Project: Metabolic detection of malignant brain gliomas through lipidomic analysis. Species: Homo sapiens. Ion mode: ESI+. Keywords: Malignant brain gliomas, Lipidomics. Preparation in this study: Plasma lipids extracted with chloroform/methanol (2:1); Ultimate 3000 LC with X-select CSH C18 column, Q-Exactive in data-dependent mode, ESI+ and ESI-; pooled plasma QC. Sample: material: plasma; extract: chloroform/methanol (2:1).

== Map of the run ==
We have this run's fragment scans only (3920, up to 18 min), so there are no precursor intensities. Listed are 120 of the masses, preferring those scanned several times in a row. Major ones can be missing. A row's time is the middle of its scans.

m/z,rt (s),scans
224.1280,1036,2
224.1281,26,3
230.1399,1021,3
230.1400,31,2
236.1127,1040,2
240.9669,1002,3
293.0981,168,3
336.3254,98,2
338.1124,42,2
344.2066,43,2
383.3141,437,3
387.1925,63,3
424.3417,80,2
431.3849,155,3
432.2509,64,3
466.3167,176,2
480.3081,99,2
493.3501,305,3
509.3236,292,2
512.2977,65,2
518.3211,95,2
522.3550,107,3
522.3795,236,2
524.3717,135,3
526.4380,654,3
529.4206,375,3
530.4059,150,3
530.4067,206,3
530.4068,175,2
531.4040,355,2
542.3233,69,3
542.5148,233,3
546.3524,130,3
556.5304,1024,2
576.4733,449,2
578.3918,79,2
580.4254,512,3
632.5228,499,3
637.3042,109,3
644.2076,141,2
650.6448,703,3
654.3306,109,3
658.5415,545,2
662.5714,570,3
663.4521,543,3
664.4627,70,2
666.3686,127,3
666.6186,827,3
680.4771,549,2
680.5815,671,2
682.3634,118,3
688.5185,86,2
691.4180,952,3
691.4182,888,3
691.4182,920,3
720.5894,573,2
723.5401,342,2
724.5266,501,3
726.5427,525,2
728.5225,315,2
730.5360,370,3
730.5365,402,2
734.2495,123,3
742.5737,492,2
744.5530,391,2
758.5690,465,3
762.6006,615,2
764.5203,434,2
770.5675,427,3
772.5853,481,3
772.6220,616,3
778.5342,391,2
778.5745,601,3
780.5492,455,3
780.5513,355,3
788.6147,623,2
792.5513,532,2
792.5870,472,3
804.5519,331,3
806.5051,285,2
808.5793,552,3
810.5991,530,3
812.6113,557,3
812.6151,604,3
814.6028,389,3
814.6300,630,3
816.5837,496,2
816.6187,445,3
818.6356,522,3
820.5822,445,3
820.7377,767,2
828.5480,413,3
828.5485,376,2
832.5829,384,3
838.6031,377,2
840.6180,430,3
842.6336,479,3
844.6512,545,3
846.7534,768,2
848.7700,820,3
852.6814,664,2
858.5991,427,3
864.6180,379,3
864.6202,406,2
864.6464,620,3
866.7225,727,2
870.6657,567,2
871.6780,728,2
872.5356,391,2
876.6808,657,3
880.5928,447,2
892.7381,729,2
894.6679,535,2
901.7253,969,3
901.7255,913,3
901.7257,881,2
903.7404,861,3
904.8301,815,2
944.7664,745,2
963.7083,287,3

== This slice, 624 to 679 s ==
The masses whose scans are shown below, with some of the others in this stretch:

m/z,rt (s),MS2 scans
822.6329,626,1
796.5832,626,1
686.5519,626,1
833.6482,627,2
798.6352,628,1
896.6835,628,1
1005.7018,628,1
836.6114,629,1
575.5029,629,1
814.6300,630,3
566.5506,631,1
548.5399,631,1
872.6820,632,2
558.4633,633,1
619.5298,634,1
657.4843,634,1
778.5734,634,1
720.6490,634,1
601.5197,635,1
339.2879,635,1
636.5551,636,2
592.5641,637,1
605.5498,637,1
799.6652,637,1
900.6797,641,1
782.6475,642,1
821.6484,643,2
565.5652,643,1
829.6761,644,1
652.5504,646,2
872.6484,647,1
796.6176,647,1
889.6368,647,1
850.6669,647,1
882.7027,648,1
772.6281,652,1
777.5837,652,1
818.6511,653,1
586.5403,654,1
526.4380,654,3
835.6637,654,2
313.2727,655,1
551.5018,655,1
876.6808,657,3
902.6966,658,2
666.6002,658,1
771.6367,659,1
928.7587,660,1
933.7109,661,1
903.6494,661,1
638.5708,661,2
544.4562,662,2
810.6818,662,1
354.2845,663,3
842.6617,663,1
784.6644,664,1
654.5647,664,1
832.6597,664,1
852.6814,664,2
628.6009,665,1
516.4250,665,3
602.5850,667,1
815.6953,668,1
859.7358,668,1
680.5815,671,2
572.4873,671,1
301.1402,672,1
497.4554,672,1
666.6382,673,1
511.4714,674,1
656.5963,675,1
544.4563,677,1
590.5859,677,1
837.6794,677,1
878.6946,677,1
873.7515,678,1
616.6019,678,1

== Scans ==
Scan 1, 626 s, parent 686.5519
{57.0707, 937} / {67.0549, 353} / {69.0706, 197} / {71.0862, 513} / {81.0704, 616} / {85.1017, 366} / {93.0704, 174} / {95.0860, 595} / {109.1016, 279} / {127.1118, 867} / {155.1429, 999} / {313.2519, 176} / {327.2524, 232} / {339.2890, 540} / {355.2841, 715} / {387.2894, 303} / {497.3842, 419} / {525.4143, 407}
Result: Ion formula probably C39H76NO8+. This spectrum alone may not be enough to confirm it.
Fragment ions: 57.0707: C4H9+; 67.0549: C5H7+; 69.0706: C5H9+; 71.0862: C5H11+; 81.0704: C6H9+; 85.1017: C6H13+; 93.0704: C7H9+; 95.0860: C7H11+; 109.1016: C8H13+; 127.1118: C8H15O+; 155.1429: C10H19O+; 313.2519: C22H33O+; 327.2524: C19H35O4+; 339.2890: C21H39O3+; 355.2841: C21H39O4+; 497.3842: C29H53O6+; 525.4143: C31H57O6+

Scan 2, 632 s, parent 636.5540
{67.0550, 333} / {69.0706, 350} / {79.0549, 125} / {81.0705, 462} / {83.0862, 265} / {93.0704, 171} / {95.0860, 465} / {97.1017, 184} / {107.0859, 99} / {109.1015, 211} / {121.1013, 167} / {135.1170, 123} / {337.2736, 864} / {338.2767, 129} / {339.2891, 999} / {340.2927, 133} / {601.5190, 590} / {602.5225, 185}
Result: Fragments are those of a diacylglycerol. Mass fits DG 18:1_18:2, C39H70O5, as [M+NH4]+.
Fragment ions: 67.0550: C5H7+; 69.0706: C5H9+; 79.0549: C6H7+; 81.0705: C6H9+; 83.0862: C6H11+; 93.0704: C7H9+; 95.0860: C7H11+; 97.1017: C7H13+; 107.0859: C8H11+; 109.1015: C8H13+; 121.1013: C9H13+; 135.1170: C10H15+; 337.2736: C21H37O3+; 339.2891: C21H39O3+; 601.5190: C39H69O4+ loss of H2O + NH3

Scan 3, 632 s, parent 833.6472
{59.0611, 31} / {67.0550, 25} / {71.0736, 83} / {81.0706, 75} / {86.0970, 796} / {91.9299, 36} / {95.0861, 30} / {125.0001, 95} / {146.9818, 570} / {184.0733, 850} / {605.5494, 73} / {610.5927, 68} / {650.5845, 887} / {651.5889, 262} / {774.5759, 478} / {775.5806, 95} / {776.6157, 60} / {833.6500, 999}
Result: The ion is C47H91N2NaO6P+.
Fragment ions: 81.0706: C6H9+; 86.0970: C5H12N+; 774.5759: C44H82NNaO6P+ loss of C3H9N; 833.6500: C47H91N2NaO6P+ precursor

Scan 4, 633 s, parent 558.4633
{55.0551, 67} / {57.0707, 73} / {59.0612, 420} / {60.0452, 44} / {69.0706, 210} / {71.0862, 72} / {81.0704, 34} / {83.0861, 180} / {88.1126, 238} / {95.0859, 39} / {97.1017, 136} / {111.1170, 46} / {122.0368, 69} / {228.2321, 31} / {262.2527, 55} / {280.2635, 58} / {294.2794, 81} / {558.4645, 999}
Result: Low-mass fragments fit 111.1170 C8H15+, 97.1017 C7H13+, 95.0859 C7H11+, 88.1126 C5H14N+, 83.0861 C6H11+, 81.0704 C6H9+, 71.0862 C5H11+, 69.0706 C5H9+, 60.0452 C2H6NO+, 59.0612 C2H7N2+, 57.0707 C4H9+, 55.0551 C4H7+.

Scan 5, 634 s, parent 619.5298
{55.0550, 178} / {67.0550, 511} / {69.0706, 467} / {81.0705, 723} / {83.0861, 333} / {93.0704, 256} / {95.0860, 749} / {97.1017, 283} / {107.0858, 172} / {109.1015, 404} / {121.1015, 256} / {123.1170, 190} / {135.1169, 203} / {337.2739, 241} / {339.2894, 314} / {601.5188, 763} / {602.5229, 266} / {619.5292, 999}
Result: Comes out with scan 2, and together they fit one molecule, C39H70O5, as [M+NH4]+ there and [M+H]+ here. So this ion is probably C39H71O5+.
Fragment ions: 55.0550: C4H7+; 67.0550: C5H7+; 69.0706: C5H9+; 81.0705: C6H9+; 83.0861: C6H11+; 93.0704: C7H9+; 95.0860: C7H11+; 97.1017: C7H13+; 107.0858: C8H11+; 109.1015: C8H13+; 121.1015: C9H13+; 123.1170: C9H15+; 135.1169: C10H15+; 337.2739: C21H37O3+; 339.2894: C21H39O3+; 601.5188: C39H69O4+ loss of H2O; 619.5292: C39H71O5+ precursor

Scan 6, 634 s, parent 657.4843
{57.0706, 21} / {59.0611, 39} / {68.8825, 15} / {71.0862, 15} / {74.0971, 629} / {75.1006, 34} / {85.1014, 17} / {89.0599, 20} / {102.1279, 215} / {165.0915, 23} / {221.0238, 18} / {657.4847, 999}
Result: Comes out with scan 2, and the two masses fit one molecule, C39H70O5, as [M+NH4]+ there and [M+K]+ here. The ion is then C39H70KO5+.

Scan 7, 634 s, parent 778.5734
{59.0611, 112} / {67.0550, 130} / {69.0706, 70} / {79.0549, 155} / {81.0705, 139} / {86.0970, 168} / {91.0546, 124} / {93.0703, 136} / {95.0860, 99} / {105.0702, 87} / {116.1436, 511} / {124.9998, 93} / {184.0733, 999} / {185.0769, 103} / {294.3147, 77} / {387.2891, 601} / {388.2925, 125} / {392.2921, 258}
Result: The ion is C45H81NO7P+. A better scan would help confirm this.
Fragment ions: 67.0550: C5H7+; 69.0706: C5H9+; 79.0549: C6H7+; 81.0705: C6H9+; 86.0970: C5H12N+; 91.0546: C7H7+; 93.0703: C7H9+; 95.0860: C7H11+; 105.0702: C8H9+; 116.1436: C7H18N+; 124.9998: C2H6O4P+; 184.0733: C5H15NO4P+; 294.3147: C20H40N+; 387.2891: C25H39O3+; 392.2921: C20H43NO4P+

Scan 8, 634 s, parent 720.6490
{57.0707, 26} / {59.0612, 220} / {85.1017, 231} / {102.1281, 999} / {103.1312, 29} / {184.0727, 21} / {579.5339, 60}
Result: Low-mass fragments fit 102.1281 C6H16N+, 85.1017 C6H13+, 59.0612 C2H7N2+.

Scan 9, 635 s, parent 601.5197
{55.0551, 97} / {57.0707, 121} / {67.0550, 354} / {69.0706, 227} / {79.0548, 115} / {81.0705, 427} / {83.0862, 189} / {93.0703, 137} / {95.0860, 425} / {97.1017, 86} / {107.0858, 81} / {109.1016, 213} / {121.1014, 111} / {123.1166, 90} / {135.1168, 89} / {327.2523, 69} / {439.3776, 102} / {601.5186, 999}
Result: Elutes with scan 2, and the two masses fit one molecule, C39H70O5, as [M+NH4]+ there and [M+H-H2O]+ here. So this ion is probably C39H69O4+.
Fragment ions: 55.0551: C4H7+; 57.0707: C4H9+; 67.0550: C5H7+; 69.0706: C5H9+; 79.0548: C6H7+; 81.0705: C6H9+; 83.0862: C6H11+; 93.0703: C7H9+; 95.0860: C7H11+; 97.1017: C7H13+; 107.0858: C8H11+; 109.1016: C8H13+; 121.1014: C9H13+; 123.1166: C9H15+; 135.1168: C10H15+; 327.2523: C19H35O4+; 439.3776: C27H51O4+; 601.5186: C39H69O4+ precursor

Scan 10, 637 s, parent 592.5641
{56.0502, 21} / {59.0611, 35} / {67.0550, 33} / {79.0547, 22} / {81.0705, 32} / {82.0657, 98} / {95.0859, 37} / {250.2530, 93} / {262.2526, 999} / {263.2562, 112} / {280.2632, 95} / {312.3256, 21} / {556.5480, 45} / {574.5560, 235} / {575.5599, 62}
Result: Tentatively the lipid Cer 38:2;O2 (C38H73NO3, [M+H]+).
Fragment ions: 82.0657: C5H8N+; 250.2530: C17H32N+; 262.2526: C18H32N+; 280.2632: C18H34NO+; 556.5480: C38H70NO+ loss of 2 H2O; 574.5560: C38H72NO2+ loss of H2O

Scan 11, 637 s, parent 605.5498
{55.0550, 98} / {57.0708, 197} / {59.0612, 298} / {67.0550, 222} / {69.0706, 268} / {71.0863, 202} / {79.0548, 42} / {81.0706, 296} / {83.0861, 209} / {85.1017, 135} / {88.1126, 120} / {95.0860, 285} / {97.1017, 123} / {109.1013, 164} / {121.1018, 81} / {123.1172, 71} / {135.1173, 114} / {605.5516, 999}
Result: The ion is C39H73O4+.
Fragment ions: 55.0550: C4H7+; 57.0708: C4H9+; 67.0550: C5H7+; 69.0706: C5H9+; 71.0863: C5H11+; 79.0548: C6H7+; 81.0706: C6H9+; 83.0861: C6H11+; 85.1017: C6H13+; 95.0860: C7H11+; 97.1017: C7H13+; 109.1013: C8H13+; 121.1018: C9H13+; 123.1172: C9H15+; 135.1173: C10H15+; 605.5516: C39H73O4+ precursor

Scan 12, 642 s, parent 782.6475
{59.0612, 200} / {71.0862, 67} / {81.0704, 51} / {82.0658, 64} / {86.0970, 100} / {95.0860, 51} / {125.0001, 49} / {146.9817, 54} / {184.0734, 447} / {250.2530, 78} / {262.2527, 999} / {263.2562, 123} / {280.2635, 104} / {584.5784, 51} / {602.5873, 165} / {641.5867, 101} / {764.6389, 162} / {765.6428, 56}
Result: Mass differences fit H2O to 764.6389, C6H12O6 to 602.5873. Low-mass fragments fit 95.0860 C7H11+, 86.0970 C5H12N+, 82.0658 C5H8N+, 81.0704 C6H9+, 71.0862 C5H11+, 59.0612 C2H7N2+.

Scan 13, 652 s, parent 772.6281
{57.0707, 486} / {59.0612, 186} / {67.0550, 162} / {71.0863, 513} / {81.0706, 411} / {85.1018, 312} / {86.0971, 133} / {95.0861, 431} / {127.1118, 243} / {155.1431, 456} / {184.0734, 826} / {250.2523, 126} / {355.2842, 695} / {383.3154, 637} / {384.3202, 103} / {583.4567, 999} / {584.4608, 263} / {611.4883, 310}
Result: Low-mass fragments fit 95.0861 C7H11+, 86.0971 C5H12N+, 85.1018 C6H13+, 81.0706 C6H9+, 71.0863 C5H11+, 67.0550 C5H7+, 59.0612 C2H7N2+, 57.0707 C4H9+.

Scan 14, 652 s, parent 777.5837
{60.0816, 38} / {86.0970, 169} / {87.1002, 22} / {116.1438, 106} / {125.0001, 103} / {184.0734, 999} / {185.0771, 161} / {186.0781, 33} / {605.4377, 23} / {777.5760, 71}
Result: Low-mass fragments fit 116.1438 C7H18N+, 86.0970 C5H12N+.

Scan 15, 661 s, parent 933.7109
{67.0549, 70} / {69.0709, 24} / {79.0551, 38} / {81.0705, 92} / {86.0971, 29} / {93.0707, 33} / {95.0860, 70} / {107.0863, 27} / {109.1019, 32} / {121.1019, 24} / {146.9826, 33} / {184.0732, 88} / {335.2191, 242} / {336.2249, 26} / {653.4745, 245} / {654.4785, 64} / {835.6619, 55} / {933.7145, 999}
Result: Low-mass fragments fit 121.1019 C9H13+, 109.1019 C8H13+, 107.0863 C8H11+, 95.0860 C7H11+, 93.0707 C7H9+, 86.0971 C5H12N+, 81.0705 C6H9+, 79.0551 C6H7+, 69.0709 C5H9+, 67.0549 C5H7+.

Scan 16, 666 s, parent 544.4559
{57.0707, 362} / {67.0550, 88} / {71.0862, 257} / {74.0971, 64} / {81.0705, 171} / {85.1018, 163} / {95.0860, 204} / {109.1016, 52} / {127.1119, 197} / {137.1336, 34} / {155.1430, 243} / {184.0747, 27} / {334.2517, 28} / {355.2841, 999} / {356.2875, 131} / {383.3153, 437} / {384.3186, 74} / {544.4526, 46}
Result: The ion is C31H62NO6+. Likely class: Glycerolipids.
Fragment ions: 57.0707: C4H9+; 67.0550: C5H7+; 71.0862: C5H11+; 81.0705: C6H9+; 85.1018: C6H13+; 95.0860: C7H11+; 109.1016: C8H13+; 127.1119: C8H15O+; 155.1430: C10H19O+; 355.2841: C21H39O4+; 383.3153: C23H43O4+

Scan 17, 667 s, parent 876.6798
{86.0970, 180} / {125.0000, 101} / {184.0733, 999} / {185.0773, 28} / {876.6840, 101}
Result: Lipid: PC O-44:6 (C52H94NO7P, [M+H]+).
Fragment ions: 86.0970: C5H12N+; 125.0000: C2H6O4P+; 184.0733: C5H15NO4P+; 876.6840: C52H95NO7P+ precursor

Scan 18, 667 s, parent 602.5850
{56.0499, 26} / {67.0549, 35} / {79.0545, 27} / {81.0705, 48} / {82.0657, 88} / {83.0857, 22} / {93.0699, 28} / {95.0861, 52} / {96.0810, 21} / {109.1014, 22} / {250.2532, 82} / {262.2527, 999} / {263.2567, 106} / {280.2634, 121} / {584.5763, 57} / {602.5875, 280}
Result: Tentatively the lipid Cer 40:2;O2 (C40H77NO3, [M+H-H2O]+).
Fragment ions: 81.0705: C6H9+; 82.0657: C5H8N+; 95.0861: C7H11+; 250.2532: C17H32N+; 262.2527: C18H32N+; 280.2634: C18H34NO+; 584.5763: C40H74NO+ loss of H2O; 602.5875: C40H76NO2+ precursor

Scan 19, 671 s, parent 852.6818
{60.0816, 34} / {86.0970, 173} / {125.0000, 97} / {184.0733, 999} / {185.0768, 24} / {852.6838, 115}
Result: ether phosphatidylcholine; PC O-42:4; C50H94NO7P; [M+H]+.
Fragment ions: 86.0970: C5H12N+; 125.0000: C2H6O4P+; 184.0733: C5H15NO4P+; 852.6838: C50H95NO7P+ precursor

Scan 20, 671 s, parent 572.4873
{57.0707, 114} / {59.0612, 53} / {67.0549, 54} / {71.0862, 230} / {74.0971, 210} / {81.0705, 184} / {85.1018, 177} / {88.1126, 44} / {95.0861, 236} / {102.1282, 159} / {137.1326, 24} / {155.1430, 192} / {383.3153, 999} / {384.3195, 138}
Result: The ion is C33H66NO6+.
Fragment ions: 57.0707: C4H9+; 67.0549: C5H7+; 71.0862: C5H11+; 81.0705: C6H9+; 85.1018: C6H13+; 95.0861: C7H11+; 155.1430: C10H19O+; 383.3153: C23H43O4+

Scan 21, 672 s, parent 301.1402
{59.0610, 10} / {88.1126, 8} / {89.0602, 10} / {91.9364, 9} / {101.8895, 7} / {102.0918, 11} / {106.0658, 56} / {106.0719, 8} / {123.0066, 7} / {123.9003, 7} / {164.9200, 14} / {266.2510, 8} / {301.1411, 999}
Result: Ranked ion formulas (unconfirmed): C14H17N6O2+, score 0.58. If right, neutral C14H16N6O2, [M+H]+. Assuming C14H17N6O2+: fragments: 106.0658 C7H8N+, 102.0918 C5H12NO+, 59.0610 C2H7N2+.

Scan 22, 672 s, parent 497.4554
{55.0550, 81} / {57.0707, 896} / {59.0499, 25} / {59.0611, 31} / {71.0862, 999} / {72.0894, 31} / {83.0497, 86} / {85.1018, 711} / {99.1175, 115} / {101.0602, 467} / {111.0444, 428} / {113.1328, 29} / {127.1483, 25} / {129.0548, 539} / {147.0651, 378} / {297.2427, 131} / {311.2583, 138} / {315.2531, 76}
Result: The ion is C31H61O4+.
Fragment ions: 55.0550: C4H7+; 57.0707: C4H9+; 71.0862: C5H11+; 83.0497: C5H7O+; 85.1018: C6H13+; 99.1175: C7H15+; 101.0602: C5H9O2+; 111.0444: C6H7O2+; 129.0548: C6H9O3+; 147.0651: C6H11O4+; 297.2427: C18H33O3+; 311.2583: C19H35O3+; 315.2531: C18H35O4+

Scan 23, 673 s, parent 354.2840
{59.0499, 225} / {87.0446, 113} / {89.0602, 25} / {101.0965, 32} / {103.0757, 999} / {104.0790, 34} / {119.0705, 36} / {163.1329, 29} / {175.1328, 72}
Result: Ion C17H40NO6+, likely [M+NH4]+ of C17H36O6; structure open.
Fragment ions: 59.0499: C3H7O+; 87.0446: C4H7O2+; 103.0757: C5H11O2+; 175.1328: C9H19O3+
Ranked candidates for C17H36O6 [M+NH4]+: 0.42 CCCCOCCOCCOCOCCOCCOCCCC; 0.58 something else

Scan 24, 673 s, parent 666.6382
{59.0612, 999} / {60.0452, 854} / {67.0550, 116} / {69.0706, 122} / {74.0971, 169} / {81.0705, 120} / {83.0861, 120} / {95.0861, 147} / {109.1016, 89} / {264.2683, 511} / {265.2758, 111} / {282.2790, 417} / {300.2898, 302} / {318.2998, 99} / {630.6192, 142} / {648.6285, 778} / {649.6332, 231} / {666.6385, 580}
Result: The ion is C42H84NO4+.
Fragment ions: 60.0452: C2H6NO+; 67.0550: C5H7+; 69.0706: C5H9+; 74.0971: C4H12N+; 81.0705: C6H9+; 83.0861: C6H11+; 95.0861: C7H11+; 109.1016: C8H13+; 264.2683: C18H34N+; 282.2790: C18H36NO+; 300.2898: C18H38NO2+; 318.2998: C18H40NO3+; 630.6192: C42H80NO2+ loss of 2 H2O; 648.6285: C42H82NO3+ loss of H2O; 666.6385: C42H84NO4+ precursor

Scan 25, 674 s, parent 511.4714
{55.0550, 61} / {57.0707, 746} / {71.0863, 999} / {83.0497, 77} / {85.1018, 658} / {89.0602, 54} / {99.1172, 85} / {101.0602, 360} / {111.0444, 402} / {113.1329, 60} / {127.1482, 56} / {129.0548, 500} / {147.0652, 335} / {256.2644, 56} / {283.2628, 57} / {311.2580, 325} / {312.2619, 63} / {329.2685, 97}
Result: The ion is C32H63O4+.
Fragment ions: 55.0550: C4H7+; 57.0707: C4H9+; 71.0863: C5H11+; 83.0497: C5H7O+; 85.1018: C6H13+; 99.1172: C7H15+; 101.0602: C5H9O2+; 111.0444: C6H7O2+; 113.1329: C8H17+; 127.1482: C9H19+; 129.0548: C6H9O3+; 147.0652: C6H11O4+; 283.2628: C18H35O2+; 311.2580: C19H35O3+; 329.2685: C19H37O4+

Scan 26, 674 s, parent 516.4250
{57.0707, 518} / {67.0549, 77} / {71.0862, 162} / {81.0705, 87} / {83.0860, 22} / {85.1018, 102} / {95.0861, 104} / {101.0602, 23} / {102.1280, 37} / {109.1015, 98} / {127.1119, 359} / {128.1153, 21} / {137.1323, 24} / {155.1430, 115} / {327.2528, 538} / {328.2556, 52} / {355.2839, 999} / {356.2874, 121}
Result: Ion C29H58NO6+, likely [M+NH4]+ of C29H54O6; structure open. Likely class: Glycerolipids.
Fragment ions: 57.0707: C4H9+; 67.0549: C5H7+; 71.0862: C5H11+; 81.0705: C6H9+; 85.1018: C6H13+; 95.0861: C7H11+; 109.1015: C8H13+; 127.1119: C8H15O+; 155.1430: C10H19O+; 327.2528: C19H35O4+; 355.2839: C21H39O4+

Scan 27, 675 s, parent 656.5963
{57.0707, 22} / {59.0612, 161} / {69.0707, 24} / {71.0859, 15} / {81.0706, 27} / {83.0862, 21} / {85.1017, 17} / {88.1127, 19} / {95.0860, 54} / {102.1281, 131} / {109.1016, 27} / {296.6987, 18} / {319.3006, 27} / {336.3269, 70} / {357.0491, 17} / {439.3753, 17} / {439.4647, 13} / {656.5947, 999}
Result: The ion is C41H79NNaO3+. Another ion of the same compound would help confirm this.
Fragment ions: 57.0707: C4H9+; 69.0707: C5H9+; 71.0859: C5H11+; 81.0706: C6H9+; 83.0862: C6H11+; 85.1017: C6H13+; 88.1127: C5H14N+; 95.0860: C7H11+; 102.1281: C6H16N+; 109.1016: C8H13+; 319.3006: C22H39O+; 656.5947: C41H79NNaO3+ precursor

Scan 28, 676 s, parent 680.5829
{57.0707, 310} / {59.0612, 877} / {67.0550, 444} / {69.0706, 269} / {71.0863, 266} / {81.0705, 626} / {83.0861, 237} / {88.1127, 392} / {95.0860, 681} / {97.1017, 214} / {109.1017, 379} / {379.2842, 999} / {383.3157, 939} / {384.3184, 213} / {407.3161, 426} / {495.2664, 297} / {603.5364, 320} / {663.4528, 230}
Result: Ion formula probably C41H78NO6+.
Fragment ions: 57.0707: C4H9+; 67.0550: C5H7+; 69.0706: C5H9+; 71.0863: C5H11+; 81.0705: C6H9+; 83.0861: C6H11+; 95.0860: C7H11+; 97.1017: C7H13+; 109.1017: C8H13+; 379.2842: C23H39O4+; 383.3157: C23H43O4+; 407.3161: C25H43O4+; 603.5364: C39H71O4+ loss of C2H7NO2

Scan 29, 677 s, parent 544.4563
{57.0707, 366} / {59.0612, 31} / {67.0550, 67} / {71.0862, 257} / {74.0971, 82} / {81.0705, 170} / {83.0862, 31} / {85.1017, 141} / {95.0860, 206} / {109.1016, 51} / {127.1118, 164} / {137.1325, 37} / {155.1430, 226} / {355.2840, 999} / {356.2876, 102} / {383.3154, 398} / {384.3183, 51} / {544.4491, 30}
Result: The ion is C31H62NO6+.
Fragment ions: 57.0707: C4H9+; 67.0550: C5H7+; 71.0862: C5H11+; 81.0705: C6H9+; 85.1017: C6H13+; 95.0860: C7H11+; 109.1016: C8H13+; 127.1118: C8H15O+; 155.1430: C10H19O+; 355.2840: C21H39O4+; 383.3154: C23H43O4+

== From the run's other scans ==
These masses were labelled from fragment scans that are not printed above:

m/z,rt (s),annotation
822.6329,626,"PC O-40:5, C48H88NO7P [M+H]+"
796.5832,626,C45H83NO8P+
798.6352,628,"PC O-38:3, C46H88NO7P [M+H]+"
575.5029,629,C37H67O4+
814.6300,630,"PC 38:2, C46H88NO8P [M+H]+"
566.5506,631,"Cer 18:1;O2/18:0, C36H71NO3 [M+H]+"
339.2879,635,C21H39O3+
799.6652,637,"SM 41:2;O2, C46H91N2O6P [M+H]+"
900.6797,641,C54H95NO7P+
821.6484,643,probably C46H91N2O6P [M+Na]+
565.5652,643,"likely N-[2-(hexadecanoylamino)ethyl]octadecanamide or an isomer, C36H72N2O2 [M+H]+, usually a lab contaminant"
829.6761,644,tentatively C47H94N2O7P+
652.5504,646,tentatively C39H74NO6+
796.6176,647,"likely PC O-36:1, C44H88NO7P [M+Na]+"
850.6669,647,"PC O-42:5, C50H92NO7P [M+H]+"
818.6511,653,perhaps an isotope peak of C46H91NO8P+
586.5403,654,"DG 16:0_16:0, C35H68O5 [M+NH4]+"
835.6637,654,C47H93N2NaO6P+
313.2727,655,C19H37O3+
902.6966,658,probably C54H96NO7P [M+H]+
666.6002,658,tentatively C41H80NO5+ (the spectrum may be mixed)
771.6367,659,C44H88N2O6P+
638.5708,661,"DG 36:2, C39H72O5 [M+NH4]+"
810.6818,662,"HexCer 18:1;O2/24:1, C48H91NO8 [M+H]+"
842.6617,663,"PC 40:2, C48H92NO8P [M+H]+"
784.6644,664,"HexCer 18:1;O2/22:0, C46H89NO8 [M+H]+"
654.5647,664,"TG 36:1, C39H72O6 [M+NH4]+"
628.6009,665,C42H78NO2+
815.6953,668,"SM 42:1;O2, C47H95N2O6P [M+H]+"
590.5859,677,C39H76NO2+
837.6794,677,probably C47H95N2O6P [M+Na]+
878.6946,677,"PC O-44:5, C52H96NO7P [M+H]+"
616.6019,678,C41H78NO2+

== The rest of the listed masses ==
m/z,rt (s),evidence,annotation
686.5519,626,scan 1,tentatively C39H76NO8+
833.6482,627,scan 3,C47H91N2NaO6P+
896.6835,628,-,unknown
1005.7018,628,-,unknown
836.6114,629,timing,probably [M+Na]+ of the molecule that gives 814.6300 (PC 38:2)
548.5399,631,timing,probably [M+H-H2O]+ of the molecule that gives 566.5506 (Cer 18:1;O2/18:0)
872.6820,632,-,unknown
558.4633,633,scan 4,unknown
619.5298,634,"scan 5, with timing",probably [M+H]+ of the molecule that gives 636.5551 (DG 18:1_18:2)
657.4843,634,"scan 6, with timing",probably [M+K]+ of the molecule that gives 636.5551 (DG 18:1_18:2)
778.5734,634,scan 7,probably C45H81NO7P+
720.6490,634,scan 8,unknown
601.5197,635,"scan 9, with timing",probably [M+H-H2O]+ of the molecule that gives 636.5551 (DG 18:1_18:2)
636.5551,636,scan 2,"DG 18:1_18:2, C39H70O5 [M+NH4]+"
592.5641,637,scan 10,"tentatively Cer 38:2;O2, C38H73NO3 [M+H]+"
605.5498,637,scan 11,C39H73O4+
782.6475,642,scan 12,unknown
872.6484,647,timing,probably [M+Na]+ of the molecule that gives 850.6669 (PC O-42:5)
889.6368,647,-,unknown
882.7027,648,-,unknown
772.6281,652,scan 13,unknown
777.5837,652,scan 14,unknown
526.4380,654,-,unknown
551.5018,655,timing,probably [M+H-H2O]+ of the molecule that gives 586.5403 (DG 16:0_16:0)
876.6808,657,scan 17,"PC O-44:6, C52H94NO7P [M+H]+"
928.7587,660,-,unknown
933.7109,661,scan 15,unknown
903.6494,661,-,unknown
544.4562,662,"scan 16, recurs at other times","C31H62NO6+ (perhaps background, or a peak's tail)"
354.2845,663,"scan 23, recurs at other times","probably C17H36O6 [M+NH4]+ (perhaps background, or a peak's tail)"
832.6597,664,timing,probably [M+Na]+ of the molecule that gives 810.6818 (HexCer 18:1;O2/24:1)
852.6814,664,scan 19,"PC O-42:4, C50H94NO7P [M+H]+"
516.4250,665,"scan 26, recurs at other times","probably C29H54O6 [M+NH4]+ (perhaps background, or a peak's tail)"
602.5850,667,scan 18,"tentatively Cer 40:2;O2, C40H77NO3 [M+H-H2O]+"
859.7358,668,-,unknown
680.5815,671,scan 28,tentatively C41H78NO6+
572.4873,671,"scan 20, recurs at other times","C33H66NO6+ (perhaps background, or a peak's tail)"
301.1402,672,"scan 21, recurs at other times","unknown (perhaps background, or a peak's tail)"
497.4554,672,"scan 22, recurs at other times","C31H61O4+ (perhaps background, or a peak's tail)"
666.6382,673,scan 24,C42H84NO4+
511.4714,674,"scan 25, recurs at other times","C32H63O4+ (perhaps background, or a peak's tail)"
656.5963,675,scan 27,probably C41H79NNaO3+
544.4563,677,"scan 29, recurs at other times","C31H62NO6+ (perhaps background, or a peak's tail)"
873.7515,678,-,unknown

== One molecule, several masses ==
- At 630 s, 2 masses probably come from one molecule, PC 38:2 (C46H88NO8P): 814.6300 [M+H]+ and 836.6114 [M+Na]+.
- At 631 s, 2 masses probably come from one molecule, Cer 18:1;O2/18:0 (C36H71NO3): 566.5506 [M+H]+ and 548.5399 [M+H-H2O]+.
- At 636 s, 4 masses probably come from one molecule, DG 18:1_18:2 (C39H70O5): 636.5551 [M+NH4]+, 619.5298 [M+H]+, 657.4843 [M+K]+ and 601.5197 [M+H-H2O]+.
- At 647 s, 2 masses probably come from one molecule, PC O-42:5 (C50H92NO7P): 850.6669 [M+H]+ and 872.6484 [M+Na]+.
- At 654 s, 2 masses probably come from one molecule, DG 16:0_16:0 (C35H68O5): 586.5403 [M+NH4]+ and 551.5018 [M+H-H2O]+.
- At 662 s, 2 masses probably come from one molecule, HexCer 18:1;O2/24:1 (C48H91NO8): 810.6818 [M+H]+ and 832.6597 [M+Na]+.